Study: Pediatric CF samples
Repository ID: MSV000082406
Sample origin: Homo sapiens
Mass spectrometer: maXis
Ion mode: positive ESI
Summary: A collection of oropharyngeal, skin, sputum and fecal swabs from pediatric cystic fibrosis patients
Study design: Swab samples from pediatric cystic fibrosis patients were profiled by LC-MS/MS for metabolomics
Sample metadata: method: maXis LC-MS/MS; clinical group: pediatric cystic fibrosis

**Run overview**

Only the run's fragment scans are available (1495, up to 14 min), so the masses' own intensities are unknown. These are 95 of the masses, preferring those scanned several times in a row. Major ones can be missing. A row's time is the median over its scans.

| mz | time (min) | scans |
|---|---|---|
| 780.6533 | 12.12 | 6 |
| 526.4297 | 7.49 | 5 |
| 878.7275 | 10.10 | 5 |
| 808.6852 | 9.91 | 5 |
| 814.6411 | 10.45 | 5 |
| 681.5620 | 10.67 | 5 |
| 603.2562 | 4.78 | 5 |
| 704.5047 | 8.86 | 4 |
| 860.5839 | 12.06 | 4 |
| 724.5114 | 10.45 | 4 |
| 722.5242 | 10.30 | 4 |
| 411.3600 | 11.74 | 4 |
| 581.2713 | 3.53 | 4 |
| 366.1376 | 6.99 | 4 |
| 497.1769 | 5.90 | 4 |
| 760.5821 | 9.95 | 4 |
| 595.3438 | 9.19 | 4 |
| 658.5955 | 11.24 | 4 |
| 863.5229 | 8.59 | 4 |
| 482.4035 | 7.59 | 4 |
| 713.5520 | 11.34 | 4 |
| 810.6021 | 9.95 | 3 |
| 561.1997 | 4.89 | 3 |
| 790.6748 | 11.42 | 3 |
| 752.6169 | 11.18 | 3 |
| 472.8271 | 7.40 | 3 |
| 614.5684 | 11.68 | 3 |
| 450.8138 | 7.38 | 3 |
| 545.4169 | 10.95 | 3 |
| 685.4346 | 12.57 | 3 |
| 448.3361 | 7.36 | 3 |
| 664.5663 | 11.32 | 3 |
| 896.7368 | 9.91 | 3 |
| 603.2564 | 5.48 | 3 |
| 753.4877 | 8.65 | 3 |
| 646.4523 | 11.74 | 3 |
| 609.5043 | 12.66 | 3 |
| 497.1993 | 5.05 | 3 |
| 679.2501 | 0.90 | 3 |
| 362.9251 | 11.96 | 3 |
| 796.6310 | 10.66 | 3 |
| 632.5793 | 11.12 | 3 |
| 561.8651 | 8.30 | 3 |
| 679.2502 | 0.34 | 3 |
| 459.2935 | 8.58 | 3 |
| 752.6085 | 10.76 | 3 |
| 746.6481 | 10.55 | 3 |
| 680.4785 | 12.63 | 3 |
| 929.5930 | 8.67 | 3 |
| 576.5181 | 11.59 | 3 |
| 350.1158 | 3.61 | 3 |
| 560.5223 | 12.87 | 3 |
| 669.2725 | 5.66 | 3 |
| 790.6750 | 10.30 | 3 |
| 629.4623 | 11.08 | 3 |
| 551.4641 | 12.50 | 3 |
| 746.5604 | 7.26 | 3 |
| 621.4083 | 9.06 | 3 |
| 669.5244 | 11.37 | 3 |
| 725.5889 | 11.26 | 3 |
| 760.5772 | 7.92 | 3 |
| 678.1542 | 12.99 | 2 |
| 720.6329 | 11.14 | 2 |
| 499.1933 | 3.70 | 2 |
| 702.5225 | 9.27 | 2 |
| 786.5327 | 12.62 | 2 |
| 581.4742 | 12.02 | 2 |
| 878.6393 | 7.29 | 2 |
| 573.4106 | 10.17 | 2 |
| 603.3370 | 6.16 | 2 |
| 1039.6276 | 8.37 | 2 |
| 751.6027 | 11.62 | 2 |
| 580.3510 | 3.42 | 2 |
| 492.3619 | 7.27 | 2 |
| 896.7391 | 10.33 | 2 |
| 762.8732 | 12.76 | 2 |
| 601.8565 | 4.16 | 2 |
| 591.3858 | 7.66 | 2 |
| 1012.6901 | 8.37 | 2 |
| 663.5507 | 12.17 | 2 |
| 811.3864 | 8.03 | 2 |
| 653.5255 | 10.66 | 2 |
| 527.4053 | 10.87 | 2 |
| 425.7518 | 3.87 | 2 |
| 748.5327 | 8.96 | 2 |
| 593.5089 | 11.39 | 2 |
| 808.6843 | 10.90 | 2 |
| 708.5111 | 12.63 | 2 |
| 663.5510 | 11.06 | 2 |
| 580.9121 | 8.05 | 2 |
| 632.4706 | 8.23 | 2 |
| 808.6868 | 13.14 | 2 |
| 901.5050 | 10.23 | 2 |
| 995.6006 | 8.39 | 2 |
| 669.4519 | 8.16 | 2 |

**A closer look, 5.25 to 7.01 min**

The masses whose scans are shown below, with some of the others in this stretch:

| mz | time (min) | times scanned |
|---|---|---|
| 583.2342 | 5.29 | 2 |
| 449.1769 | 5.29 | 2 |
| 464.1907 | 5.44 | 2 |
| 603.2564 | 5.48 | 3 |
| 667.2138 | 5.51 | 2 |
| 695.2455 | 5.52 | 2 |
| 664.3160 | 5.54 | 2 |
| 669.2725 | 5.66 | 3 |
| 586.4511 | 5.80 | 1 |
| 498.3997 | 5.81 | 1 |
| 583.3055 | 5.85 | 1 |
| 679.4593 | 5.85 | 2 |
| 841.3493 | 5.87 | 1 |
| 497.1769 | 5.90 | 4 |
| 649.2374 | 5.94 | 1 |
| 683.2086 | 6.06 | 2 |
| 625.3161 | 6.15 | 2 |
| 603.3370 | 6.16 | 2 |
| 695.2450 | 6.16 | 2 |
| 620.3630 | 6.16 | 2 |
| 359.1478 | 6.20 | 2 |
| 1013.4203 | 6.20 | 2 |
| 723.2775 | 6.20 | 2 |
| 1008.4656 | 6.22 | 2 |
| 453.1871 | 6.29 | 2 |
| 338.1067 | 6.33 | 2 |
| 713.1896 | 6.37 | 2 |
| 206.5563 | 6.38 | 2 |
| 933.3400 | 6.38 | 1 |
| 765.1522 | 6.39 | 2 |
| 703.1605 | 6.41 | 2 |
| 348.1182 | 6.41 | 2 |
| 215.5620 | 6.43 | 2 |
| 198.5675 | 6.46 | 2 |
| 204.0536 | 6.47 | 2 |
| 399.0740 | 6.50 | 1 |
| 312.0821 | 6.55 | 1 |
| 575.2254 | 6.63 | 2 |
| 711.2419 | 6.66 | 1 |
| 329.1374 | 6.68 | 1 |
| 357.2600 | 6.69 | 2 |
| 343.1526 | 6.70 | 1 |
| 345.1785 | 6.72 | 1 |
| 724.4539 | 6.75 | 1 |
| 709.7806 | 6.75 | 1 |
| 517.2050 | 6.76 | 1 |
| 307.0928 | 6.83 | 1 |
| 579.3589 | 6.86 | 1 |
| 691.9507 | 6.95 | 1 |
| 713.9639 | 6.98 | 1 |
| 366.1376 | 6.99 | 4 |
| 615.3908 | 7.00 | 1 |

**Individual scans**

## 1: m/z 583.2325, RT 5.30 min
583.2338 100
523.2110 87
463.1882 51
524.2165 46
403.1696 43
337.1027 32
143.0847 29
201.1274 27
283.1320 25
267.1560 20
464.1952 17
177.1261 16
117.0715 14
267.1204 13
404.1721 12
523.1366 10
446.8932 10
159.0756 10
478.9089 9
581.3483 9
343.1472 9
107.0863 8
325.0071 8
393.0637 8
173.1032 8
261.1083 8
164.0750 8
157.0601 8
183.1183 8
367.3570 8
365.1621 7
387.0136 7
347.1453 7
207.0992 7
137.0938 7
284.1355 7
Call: Ion formula probably C26H40NaO13+. A better scan would help confirm this.
Fragment ions: m/z 583.2338 C26H40NaO13+ precursor; m/z 523.2110 C24H36NaO11+ (loss of C2H4O2); m/z 403.1696 C20H28NaO7+ (loss of C6H12O6); m/z 347.1453 C17H24NaO6+; m/z 283.1320 C18H19O3+; m/z 267.1560 C13H24NaO4+; m/z 267.1204 C12H20NaO5+; m/z 261.1083 C13H18NaO4+; m/z 207.0992 C10H16NaO3+; m/z 201.1274 C14H17O+; m/z 177.1261 C12H17O+; m/z 143.0847 C11H11+; m/z 137.0938 C7H14NaO+

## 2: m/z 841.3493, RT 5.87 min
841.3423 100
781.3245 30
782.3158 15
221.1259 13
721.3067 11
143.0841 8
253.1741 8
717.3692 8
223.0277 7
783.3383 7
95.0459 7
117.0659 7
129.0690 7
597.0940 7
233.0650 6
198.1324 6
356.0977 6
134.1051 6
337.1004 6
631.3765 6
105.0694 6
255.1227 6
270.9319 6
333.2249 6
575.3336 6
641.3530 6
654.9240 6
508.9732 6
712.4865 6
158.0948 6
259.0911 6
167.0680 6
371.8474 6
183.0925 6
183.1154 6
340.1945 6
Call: Fragments with one fitting formula: 129.0690 C10H9+, 105.0694 C8H9+. Formula: undetermined. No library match.

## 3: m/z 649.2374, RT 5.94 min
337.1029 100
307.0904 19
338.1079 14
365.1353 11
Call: Formula candidates: C26H41N4O13S+ 0.10. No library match.

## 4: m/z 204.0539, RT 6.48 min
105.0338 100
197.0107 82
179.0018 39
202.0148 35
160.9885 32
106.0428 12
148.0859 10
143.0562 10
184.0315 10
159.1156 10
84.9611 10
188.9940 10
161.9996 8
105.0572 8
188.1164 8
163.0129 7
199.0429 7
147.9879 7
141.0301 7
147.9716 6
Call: Formula: undetermined. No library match.

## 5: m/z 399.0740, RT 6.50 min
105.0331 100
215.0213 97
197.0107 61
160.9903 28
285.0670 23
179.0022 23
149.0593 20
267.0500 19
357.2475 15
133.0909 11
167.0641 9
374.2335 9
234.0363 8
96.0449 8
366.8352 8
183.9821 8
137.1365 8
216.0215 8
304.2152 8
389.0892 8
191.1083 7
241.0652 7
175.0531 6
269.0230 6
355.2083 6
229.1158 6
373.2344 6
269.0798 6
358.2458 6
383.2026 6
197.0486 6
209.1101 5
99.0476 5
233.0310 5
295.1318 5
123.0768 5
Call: Fragments with one fitting formula: 96.0449 C5H6NO+. Formula candidates: C18H15N4O5S+ 0.17. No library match.

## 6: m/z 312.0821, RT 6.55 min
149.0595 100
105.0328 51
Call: Formula candidates: C15H13F3NO3+ 0.15. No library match.

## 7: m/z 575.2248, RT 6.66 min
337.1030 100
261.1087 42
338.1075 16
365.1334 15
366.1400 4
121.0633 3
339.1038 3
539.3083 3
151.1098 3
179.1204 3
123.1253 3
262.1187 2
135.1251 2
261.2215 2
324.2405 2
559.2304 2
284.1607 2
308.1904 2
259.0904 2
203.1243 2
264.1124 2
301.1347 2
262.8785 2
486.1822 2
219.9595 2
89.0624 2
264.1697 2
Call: Ion formula probably C31H36NaO9+.
Fragment ions: m/z 365.1334 C20H22NaO5+; m/z 337.1030 C18H18NaO5+; m/z 261.1087 C13H18NaO4+

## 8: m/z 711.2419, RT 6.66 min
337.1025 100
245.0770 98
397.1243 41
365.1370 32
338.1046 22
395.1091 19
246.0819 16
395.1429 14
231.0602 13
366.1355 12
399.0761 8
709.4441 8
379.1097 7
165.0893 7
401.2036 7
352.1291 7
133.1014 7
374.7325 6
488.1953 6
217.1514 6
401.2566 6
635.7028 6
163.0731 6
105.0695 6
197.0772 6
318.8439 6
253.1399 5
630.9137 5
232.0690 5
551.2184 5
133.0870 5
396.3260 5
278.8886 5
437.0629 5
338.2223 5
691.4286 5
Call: Fragments with one fitting formula: 133.1014 C10H13+, 105.0695 C8H9+. Formula: undetermined. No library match.

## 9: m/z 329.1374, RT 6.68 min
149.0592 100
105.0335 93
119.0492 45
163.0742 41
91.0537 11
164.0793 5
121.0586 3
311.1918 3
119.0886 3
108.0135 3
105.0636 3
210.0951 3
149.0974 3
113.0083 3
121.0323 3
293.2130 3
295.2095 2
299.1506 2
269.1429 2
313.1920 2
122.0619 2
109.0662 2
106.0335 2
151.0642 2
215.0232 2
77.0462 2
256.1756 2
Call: Tentatively 2-(2-benzoyloxyethoxy)ethyl 4-methylbenzoate, Cc1ccc(C(=O)OCCOCCOC(=O)c2ccccc2)cc1 (C19H20O5, [M+H]+). Class: Benzene and substituted derivatives.
Chance of each structure for C19H20O5 [M+H]+: 2-(2-benzoyloxyethoxy)ethyl 4-methylbenzoate, Cc1ccc(C(=O)OCCOCCOC(=O)c2ccccc2)cc1, p=57%; something else, p=43%
Fragment ions: m/z 163.0742 C10H11O2+ (loss of C9H10O3); m/z 149.0592 C9H9O2+ (loss of C10H12O3); m/z 119.0492 C8H7O+; m/z 105.0335 C7H5O+; m/z 91.0537 C7H7+

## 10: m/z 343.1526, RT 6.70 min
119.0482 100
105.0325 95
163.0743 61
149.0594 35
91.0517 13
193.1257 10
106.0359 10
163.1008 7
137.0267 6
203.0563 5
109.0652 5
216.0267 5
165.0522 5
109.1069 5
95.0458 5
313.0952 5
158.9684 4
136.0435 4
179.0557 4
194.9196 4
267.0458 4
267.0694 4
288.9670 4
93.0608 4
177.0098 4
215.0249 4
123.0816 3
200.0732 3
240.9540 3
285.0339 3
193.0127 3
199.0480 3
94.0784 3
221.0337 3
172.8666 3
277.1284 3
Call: Likely Di(propylene glycol) dibenzoate, CC(COCC(C)OC(=O)c1ccccc1)OC(=O)c1ccccc1 or a close isomer (C20H22O5, [M+H]+).
Chance of each structure for C20H22O5 [M+H]+: Di(propylene glycol) dibenzoate, CC(COCC(C)OC(=O)c1ccccc1)OC(=O)c1ccccc1, p=45%; 2-(2-benzoyloxypropoxy)propyl benzoate, CC(COC(=O)c1ccccc1)OCC(C)OC(=O)c1ccccc1, p=10%; 3-(3-benzoyloxypropoxy)propyl benzoate, O=C(OCCCOCCCOC(=O)c1ccccc1)c1ccccc1, p=8%; 2-(1-benzoyloxypropan-2-yloxy)propyl benzoate, CC(COC(=O)c1ccccc1)OC(C)COC(=O)c1ccccc1, p=3%; something else, p=34%
Fragment ions: m/z 163.0743 C10H11O2+ (loss of C10H12O3); m/z 149.0594 C9H9O2+ (loss of C11H14O3); m/z 119.0482 C8H7O+; m/z 109.0652 C7H9O+; m/z 105.0325 C7H5O+

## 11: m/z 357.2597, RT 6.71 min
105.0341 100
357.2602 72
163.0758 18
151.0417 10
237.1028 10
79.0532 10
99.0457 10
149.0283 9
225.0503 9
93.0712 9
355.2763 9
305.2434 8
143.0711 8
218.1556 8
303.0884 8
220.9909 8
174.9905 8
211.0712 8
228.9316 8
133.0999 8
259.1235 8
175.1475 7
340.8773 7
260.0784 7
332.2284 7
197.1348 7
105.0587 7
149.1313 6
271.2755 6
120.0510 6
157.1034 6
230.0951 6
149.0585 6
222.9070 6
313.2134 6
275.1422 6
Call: Fragments with one fitting formula: 149.1313 C11H17+, 79.0532 C6H7+. Formula: undetermined. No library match.

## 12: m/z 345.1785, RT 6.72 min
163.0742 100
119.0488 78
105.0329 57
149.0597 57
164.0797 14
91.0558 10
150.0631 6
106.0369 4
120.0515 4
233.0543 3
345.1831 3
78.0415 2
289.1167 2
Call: Ion formula probably C19H25N2O4+.
Fragment ions: m/z 345.1831 C19H25N2O4+ precursor; m/z 163.0742 C10H11O2+ (loss of C9H14N2O2); m/z 149.0597 C9H9O2+ (loss of C10H16N2O2); m/z 119.0488 C8H7O+; m/z 105.0329 C7H5O+

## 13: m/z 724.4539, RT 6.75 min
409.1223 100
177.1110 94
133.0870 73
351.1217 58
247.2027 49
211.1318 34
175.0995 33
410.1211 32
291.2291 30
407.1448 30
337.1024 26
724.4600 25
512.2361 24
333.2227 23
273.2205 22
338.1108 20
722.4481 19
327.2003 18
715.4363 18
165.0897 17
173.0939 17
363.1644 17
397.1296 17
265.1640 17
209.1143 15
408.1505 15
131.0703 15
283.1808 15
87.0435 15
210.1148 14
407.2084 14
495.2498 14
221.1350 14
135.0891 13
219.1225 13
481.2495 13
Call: Fragments with one fitting formula: 131.0703 C6H11O3+, 87.0435 C4H7O2+. Formula: undetermined. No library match.

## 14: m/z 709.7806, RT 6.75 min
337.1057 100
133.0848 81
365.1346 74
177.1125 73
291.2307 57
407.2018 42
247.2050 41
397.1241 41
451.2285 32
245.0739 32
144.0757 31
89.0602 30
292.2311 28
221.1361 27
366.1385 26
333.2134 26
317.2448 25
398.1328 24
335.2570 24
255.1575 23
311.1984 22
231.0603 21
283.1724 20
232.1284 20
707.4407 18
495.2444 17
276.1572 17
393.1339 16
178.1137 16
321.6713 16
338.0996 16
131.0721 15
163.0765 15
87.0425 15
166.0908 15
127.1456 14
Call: Fragments with one fitting formula: 144.0757 C5H10N3O2+, 89.0602 C4H9O2+. Commonly read as 89.0602 (polyethylene glycol unit), though other structures fit. Formula: undetermined. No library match.

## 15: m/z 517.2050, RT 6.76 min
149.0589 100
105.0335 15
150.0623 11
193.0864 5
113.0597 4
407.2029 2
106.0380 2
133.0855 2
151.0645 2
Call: Ion formula probably C27H33O10+. Class: Benzene and substituted derivatives.
Fragment ions: m/z 193.0864 C11H13O3+; m/z 149.0589 C9H9O2+; m/z 105.0335 C7H5O+

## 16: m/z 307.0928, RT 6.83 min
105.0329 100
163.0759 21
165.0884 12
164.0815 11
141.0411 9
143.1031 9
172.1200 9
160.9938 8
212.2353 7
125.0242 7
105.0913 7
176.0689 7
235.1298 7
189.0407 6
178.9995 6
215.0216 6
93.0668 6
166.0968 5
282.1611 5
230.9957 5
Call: Likely formula C17H16O4 ([M+Na]+, ion C17H16NaO4+). A better scan would help confirm this.
Chance of each structure for C17H16O4 [M+Na]+: CC(COC(=O)c1ccccc1)OC(=O)c1ccccc1, p=18%; something else, p=82%
Fragment ions: m/z 105.0329 C7H5O+

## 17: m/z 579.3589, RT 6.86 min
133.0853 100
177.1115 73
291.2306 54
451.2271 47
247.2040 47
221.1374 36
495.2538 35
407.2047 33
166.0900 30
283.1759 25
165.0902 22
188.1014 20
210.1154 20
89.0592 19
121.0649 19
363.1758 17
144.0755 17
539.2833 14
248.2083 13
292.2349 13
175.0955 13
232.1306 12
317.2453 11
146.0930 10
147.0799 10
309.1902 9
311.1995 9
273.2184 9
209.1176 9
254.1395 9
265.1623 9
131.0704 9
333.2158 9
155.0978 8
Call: Fragments with one fitting formula: 144.0755 C5H10N3O2+, 131.0704 C6H11O3+, 121.0649 C8H9O+, 89.0592 C4H9O2+. Commonly read as 89.0592 (polyethylene glycol unit), though other structures fit. Formula: undetermined. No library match.

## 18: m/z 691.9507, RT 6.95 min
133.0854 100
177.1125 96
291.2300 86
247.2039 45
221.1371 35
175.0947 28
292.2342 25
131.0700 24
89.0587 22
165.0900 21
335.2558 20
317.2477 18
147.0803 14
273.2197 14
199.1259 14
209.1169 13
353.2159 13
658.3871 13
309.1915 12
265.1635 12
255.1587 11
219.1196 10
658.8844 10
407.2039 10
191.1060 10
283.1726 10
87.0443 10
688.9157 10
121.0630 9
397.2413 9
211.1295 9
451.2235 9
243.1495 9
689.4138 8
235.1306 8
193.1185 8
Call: Fragments with one fitting formula: 131.0700 C6H11O3+, 89.0587 C4H9O2+, 87.0443 C4H7O2+. Commonly read as 89.0587 (polyethylene glycol unit), though other structures fit. Formula: undetermined. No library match.

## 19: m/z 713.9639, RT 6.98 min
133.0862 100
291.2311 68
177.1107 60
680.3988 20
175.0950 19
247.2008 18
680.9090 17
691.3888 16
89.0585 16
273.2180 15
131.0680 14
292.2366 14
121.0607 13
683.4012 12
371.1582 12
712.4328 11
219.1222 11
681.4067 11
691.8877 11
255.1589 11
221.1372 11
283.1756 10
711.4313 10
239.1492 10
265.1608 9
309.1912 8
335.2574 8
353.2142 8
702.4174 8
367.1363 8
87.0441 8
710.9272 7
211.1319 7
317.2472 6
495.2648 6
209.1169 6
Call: Fragments with one fitting formula: 133.0862 C6H13O3+, 87.0441 C4H7O2+. Commonly read as 133.0862 (polyethylene glycol unit), though other structures fit. Formula: undetermined. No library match.

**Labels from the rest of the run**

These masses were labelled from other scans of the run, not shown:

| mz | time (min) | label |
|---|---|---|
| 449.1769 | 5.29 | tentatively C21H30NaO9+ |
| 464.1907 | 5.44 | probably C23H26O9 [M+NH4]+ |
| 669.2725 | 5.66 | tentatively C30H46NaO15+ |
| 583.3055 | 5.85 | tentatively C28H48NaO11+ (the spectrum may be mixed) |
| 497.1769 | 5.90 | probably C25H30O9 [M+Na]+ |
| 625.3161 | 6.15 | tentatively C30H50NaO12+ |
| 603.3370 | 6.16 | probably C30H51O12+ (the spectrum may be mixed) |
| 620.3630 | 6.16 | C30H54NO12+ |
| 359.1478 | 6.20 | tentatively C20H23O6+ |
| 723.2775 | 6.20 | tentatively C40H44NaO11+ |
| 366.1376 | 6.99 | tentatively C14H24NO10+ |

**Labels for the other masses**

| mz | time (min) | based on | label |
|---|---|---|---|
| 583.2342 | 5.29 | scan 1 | tentatively C26H40NaO13+ |
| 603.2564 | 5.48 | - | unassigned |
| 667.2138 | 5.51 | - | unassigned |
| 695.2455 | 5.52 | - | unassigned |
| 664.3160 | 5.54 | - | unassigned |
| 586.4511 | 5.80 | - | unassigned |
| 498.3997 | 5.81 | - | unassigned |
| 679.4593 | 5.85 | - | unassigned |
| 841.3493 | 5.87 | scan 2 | unassigned |
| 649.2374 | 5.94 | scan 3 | unassigned |
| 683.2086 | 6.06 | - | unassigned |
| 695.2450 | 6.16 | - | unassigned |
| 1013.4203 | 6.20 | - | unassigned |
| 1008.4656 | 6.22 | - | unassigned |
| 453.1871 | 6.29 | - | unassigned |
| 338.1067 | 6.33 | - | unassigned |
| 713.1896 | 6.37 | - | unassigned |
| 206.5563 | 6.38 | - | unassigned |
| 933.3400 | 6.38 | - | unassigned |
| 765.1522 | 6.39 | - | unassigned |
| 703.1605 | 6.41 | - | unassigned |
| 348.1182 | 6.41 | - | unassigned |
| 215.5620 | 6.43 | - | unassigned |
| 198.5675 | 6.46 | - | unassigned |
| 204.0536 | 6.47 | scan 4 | unassigned |
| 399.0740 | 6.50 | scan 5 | unassigned |
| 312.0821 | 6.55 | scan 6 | unassigned |
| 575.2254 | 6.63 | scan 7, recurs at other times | tentatively C31H36NaO9+ (perhaps background, or a peak's tail) |
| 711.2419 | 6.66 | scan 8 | unassigned |
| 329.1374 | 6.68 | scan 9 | tentatively 2-(2-benzoyloxyethoxy)ethyl 4-methylbenzoate, C19H20O5 [M+H]+, usually a lab contaminant |
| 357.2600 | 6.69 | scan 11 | unassigned |
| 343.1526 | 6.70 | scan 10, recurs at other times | likely Di(propylene glycol) dibenzoate or an isomer, C20H22O5 [M+H]+, usually a lab contaminant (perhaps background, or a peak's tail) |
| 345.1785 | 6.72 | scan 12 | tentatively C19H25N2O4+ |
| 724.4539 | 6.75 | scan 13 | unassigned |
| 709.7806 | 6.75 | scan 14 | unassigned |
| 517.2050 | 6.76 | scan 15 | tentatively C27H33O10+ |
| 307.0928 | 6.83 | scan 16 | probably C17H16O4 [M+Na]+ |
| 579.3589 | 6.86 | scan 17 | unassigned |
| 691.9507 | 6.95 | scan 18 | unassigned |
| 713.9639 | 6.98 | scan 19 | unassigned |
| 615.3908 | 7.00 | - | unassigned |